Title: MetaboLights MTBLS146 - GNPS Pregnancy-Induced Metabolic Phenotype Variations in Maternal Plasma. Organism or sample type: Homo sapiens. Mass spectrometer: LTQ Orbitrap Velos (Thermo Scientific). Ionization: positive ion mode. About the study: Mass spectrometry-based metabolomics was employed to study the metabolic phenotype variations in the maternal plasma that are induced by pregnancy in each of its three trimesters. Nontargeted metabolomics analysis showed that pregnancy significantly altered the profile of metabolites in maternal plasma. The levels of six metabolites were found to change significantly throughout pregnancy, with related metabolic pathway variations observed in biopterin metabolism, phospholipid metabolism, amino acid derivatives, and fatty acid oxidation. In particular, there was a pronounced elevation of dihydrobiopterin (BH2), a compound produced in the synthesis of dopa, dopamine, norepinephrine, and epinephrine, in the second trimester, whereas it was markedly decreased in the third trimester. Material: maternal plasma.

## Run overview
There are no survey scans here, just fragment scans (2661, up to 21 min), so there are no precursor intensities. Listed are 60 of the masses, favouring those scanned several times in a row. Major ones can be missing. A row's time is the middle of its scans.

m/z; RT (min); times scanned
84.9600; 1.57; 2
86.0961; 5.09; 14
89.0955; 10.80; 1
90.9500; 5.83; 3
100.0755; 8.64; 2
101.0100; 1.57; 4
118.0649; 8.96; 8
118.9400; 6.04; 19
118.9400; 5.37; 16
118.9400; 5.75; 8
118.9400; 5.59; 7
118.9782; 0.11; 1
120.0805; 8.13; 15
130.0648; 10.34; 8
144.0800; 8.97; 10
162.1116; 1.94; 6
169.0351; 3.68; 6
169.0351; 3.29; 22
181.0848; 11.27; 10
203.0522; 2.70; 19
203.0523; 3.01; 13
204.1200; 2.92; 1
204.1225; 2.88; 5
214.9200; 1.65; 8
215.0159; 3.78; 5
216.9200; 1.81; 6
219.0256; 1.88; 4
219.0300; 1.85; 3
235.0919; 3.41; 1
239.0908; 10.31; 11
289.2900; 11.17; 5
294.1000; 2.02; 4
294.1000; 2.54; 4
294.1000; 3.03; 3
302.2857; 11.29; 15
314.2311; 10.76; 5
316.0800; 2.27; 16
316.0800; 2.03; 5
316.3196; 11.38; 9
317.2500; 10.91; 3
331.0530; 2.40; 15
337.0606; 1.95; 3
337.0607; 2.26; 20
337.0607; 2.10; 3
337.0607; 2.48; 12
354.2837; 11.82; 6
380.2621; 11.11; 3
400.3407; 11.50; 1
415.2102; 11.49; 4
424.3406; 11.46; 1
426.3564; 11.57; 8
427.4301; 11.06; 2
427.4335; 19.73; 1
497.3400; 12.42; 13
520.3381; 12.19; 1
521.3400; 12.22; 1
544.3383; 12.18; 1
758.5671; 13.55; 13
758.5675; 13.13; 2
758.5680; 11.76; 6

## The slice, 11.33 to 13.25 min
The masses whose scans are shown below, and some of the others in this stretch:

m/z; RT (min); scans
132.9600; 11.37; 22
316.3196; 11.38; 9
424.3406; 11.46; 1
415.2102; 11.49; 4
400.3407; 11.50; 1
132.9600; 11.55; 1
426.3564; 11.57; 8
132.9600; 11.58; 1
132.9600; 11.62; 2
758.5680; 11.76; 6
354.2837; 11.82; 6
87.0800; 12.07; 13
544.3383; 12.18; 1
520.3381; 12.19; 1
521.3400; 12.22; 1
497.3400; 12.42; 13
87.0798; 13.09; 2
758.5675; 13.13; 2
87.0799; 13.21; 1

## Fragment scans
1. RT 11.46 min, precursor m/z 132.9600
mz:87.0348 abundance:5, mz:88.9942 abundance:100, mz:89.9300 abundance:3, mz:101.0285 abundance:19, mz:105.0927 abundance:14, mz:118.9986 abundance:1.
Likely inorganic or metal-containing ion. A better scan would help confirm this.

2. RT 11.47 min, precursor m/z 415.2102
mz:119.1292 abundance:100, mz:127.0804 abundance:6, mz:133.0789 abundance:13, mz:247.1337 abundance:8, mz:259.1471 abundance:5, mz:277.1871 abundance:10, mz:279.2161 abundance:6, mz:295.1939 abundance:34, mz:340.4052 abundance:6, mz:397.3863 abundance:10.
Tentative composition C24H31O6+. A better scan would help confirm this. Some main peaks are unassigned, so the spectrum may be mixed.

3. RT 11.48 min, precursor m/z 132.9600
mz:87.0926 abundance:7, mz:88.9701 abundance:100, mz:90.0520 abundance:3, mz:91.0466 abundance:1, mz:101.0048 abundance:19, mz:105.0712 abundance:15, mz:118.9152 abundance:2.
Likely inorganic or metal-containing ion. A better scan would help confirm this.

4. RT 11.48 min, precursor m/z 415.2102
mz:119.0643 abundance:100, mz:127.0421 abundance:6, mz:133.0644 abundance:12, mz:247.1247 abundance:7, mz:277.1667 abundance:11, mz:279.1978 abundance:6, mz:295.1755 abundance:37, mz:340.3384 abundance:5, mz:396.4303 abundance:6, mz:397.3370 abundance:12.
Tentative composition C24H31O6+. A better scan would help confirm this. Some main peaks are unassigned, so the spectrum may be mixed.

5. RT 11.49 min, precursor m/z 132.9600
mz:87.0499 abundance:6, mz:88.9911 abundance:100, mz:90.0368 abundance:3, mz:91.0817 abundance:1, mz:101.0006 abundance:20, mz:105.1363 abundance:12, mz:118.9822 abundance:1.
Likely inorganic or metal-containing ion. A better scan would help confirm this.

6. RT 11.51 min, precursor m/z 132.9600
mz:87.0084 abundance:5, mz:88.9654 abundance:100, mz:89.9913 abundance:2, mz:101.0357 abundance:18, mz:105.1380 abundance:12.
Likely inorganic or metal-containing ion. A better scan would help confirm this.

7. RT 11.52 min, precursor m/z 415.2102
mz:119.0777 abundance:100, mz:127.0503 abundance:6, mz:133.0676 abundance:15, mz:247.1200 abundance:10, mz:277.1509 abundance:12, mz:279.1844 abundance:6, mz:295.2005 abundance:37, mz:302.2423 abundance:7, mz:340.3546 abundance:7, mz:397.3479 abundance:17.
Tentative composition C24H31O6+. A better scan would help confirm this. Some main peaks are unassigned, so the spectrum may be mixed.

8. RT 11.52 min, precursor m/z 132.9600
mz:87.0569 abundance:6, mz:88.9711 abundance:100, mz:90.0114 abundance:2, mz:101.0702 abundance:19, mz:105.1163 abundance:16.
Likely inorganic or metal-containing ion. A better scan would help confirm this.

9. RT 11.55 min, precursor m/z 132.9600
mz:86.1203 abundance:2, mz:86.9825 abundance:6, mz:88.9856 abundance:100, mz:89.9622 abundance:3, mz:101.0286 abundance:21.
Likely inorganic or metal-containing ion.

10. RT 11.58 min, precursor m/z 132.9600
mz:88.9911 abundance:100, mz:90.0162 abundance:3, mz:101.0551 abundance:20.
Likely inorganic or metal-containing ion. A better scan would help confirm this.

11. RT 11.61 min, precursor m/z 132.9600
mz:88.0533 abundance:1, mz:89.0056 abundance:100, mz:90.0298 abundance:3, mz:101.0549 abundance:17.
Likely inorganic or metal-containing ion. A better scan would help confirm this.

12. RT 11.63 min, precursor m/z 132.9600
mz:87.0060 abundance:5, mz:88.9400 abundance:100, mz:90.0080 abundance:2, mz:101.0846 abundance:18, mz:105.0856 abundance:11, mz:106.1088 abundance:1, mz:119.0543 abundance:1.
Likely inorganic or metal-containing ion. A better scan would help confirm this.

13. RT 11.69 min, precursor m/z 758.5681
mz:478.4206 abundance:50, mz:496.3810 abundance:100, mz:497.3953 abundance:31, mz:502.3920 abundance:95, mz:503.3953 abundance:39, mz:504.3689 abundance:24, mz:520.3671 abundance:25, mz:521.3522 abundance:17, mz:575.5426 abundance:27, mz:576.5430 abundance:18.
Tentative composition C42H81NO8P+. A better scan would help confirm this.

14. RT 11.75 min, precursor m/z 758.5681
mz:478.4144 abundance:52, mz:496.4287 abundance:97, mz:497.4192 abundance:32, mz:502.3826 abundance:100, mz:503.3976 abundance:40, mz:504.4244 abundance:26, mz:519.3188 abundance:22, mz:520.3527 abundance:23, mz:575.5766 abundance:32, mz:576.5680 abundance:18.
Tentative composition C42H81NO8P+. A better scan would help confirm this.
Assigned peaks:
497.4192 C30H57O5+
575.5766 C39H75O2+

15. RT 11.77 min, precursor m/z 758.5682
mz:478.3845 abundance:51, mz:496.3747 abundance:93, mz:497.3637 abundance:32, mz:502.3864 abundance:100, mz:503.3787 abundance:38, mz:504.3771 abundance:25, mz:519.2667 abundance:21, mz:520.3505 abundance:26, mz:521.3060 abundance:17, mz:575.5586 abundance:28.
Tentative composition C42H81NO8P+. A better scan would help confirm this.
Assigned peaks:
496.3747 C25H55NO6P+
504.3771 C27H55NO5P+

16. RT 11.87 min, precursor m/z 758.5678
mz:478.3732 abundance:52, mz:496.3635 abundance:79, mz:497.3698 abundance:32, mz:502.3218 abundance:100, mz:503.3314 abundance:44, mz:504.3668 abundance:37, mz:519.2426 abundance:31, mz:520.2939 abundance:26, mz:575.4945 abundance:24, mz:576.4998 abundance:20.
Tentative composition C42H81NO8P+. A better scan would help confirm this.

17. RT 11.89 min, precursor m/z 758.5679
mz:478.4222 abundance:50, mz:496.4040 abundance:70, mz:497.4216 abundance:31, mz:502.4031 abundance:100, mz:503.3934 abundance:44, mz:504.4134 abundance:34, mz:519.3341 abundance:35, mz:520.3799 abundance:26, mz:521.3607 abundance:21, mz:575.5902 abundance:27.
Tentative composition C42H81NO8P+. A better scan would help confirm this.
Assigned peaks:
478.4222 C30H56NO3+
497.4216 C30H57O5+
502.4031 C28H57NO4P+
504.4134 C28H59NO4P+
521.3607 C27H54O7P+

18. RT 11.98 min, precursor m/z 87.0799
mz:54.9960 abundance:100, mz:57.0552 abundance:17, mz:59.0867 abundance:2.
Tentative composition C5H11O+. A better scan would help confirm this. Some main peaks are unassigned, so the spectrum may be mixed.

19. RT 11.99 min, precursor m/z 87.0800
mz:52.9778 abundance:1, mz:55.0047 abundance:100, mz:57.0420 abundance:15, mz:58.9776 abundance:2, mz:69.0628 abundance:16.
Ion formula C5H11O+; adduct and structure open. A better scan would help confirm this. Some main peaks are unassigned, so the spectrum may be mixed.

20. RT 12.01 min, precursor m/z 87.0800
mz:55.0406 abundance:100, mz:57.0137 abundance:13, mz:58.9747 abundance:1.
Ion formula C5H11O+; adduct and structure open. A better scan would help confirm this. Some main peaks are unassigned, so the spectrum may be mixed.

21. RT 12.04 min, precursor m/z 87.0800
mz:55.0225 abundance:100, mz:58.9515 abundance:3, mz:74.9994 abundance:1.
Tentative composition C5H11O+. Some main peaks are unassigned, so the spectrum may be mixed.

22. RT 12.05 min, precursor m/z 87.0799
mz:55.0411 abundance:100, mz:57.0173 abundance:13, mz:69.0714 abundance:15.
Ion formula C5H11O+; adduct and structure open. A better scan would help confirm this. Some main peaks are unassigned, so the spectrum may be mixed.

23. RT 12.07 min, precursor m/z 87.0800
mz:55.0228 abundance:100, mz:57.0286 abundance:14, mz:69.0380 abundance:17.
Tentative composition C5H11O+. A better scan would help confirm this. Some main peaks are unassigned, so the spectrum may be mixed.

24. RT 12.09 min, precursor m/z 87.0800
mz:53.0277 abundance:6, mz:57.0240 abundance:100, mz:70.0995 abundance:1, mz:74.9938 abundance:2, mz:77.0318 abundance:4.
Tentative composition C5H11O+. A better scan would help confirm this. Some main peaks are unassigned, so the spectrum may be mixed.

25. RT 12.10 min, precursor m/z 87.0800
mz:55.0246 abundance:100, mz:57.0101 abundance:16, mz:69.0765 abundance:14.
Tentative composition C5H11O+. A better scan would help confirm this. Some main peaks are unassigned, so the spectrum may be mixed.

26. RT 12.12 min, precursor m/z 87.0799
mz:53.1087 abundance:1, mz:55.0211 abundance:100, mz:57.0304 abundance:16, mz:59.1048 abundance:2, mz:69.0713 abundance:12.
C5H11O+; most likely C5H10O as [M+H]+. No structure assigned. Some main peaks are unassigned, so the spectrum may be mixed.

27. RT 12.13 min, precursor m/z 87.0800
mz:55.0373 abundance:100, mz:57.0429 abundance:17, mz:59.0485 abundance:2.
Tentative composition C5H11O+. A better scan would help confirm this. Some main peaks are unassigned, so the spectrum may be mixed.

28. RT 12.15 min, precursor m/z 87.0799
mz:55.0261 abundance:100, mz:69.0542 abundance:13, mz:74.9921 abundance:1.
Tentative composition C5H11O+. Some main peaks are unassigned, so the spectrum may be mixed.

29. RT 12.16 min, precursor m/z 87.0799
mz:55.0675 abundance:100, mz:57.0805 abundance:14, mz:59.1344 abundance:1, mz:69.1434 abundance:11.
Tentative composition C5H11O+. A better scan would help confirm this. Some main peaks are unassigned, so the spectrum may be mixed.

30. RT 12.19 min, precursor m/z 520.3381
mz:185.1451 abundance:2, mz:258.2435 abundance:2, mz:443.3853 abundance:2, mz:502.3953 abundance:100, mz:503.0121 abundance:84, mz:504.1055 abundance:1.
Tentative composition C26H51NO7P+. A better scan would help confirm this. Some main peaks are unassigned, so the spectrum may be mixed.

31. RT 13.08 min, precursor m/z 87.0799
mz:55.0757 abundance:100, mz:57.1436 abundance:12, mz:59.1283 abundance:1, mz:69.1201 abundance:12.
Tentative composition C5H11O+. A better scan would help confirm this. Some main peaks are unassigned, so the spectrum may be mixed.

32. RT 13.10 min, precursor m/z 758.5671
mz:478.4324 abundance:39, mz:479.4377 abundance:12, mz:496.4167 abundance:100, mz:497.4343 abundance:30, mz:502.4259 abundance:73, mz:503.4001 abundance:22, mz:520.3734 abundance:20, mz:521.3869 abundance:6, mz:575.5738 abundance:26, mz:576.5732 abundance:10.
Probably PC 34:2, C42H80NO8P, as [M+H]+. A better scan would help confirm this.
Assigned peaks:
496.4167 C26H59NO5P+
502.4259 C32H56NO3+
520.3734 C27H55NO6P+
575.5738 C39H75O2+
576.5732 C38H74NO2+

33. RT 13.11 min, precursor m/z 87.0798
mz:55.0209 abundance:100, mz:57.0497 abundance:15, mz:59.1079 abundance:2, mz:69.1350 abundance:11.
Tentative composition C5H11O+. A better scan would help confirm this. Some main peaks are unassigned, so the spectrum may be mixed.

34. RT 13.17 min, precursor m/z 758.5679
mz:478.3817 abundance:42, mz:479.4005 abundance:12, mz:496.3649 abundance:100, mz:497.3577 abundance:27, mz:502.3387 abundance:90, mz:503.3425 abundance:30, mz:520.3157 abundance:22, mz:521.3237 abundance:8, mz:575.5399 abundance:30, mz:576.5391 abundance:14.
Tentative composition C42H81NO8P+. A better scan would help confirm this.

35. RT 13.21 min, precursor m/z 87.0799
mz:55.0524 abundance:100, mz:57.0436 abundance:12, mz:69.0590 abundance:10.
Tentative composition C5H11O+. Some main peaks are unassigned, so the spectrum may be mixed.

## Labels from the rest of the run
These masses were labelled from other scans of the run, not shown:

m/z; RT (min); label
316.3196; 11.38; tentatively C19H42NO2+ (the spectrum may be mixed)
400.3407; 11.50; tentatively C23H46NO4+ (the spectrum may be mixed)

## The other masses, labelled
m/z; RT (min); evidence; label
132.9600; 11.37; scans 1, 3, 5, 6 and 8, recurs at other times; probably an inorganic or metal-containing ion (perhaps background, or a peak's tail)
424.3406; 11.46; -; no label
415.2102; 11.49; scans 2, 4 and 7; tentatively C24H31O6+ (the spectrum may be mixed)
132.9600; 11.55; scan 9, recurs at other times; probably an inorganic or metal-containing ion (perhaps background, or a peak's tail)
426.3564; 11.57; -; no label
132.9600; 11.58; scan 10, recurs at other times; probably an inorganic or metal-containing ion (perhaps background, or a peak's tail)
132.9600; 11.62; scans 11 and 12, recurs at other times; probably an inorganic or metal-containing ion (perhaps background, or a peak's tail)
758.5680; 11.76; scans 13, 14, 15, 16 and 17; tentatively C42H81NO8P+
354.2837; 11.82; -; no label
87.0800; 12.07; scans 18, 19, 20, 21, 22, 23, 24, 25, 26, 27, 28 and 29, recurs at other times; probably C5H10O [M+H]+ (the spectrum may be mixed) (perhaps background, or a peak's tail)
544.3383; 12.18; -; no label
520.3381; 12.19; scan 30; tentatively C26H51NO7P+ (the spectrum may be mixed)
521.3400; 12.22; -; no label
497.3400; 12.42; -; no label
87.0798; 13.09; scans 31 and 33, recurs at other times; tentatively C5H11O+ (the spectrum may be mixed) (perhaps background, or a peak's tail)
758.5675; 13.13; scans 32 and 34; likely PC 34:2, C42H80NO8P [M+H]+
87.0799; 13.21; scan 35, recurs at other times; tentatively C5H11O+ (the spectrum may be mixed) (perhaps background, or a peak's tail)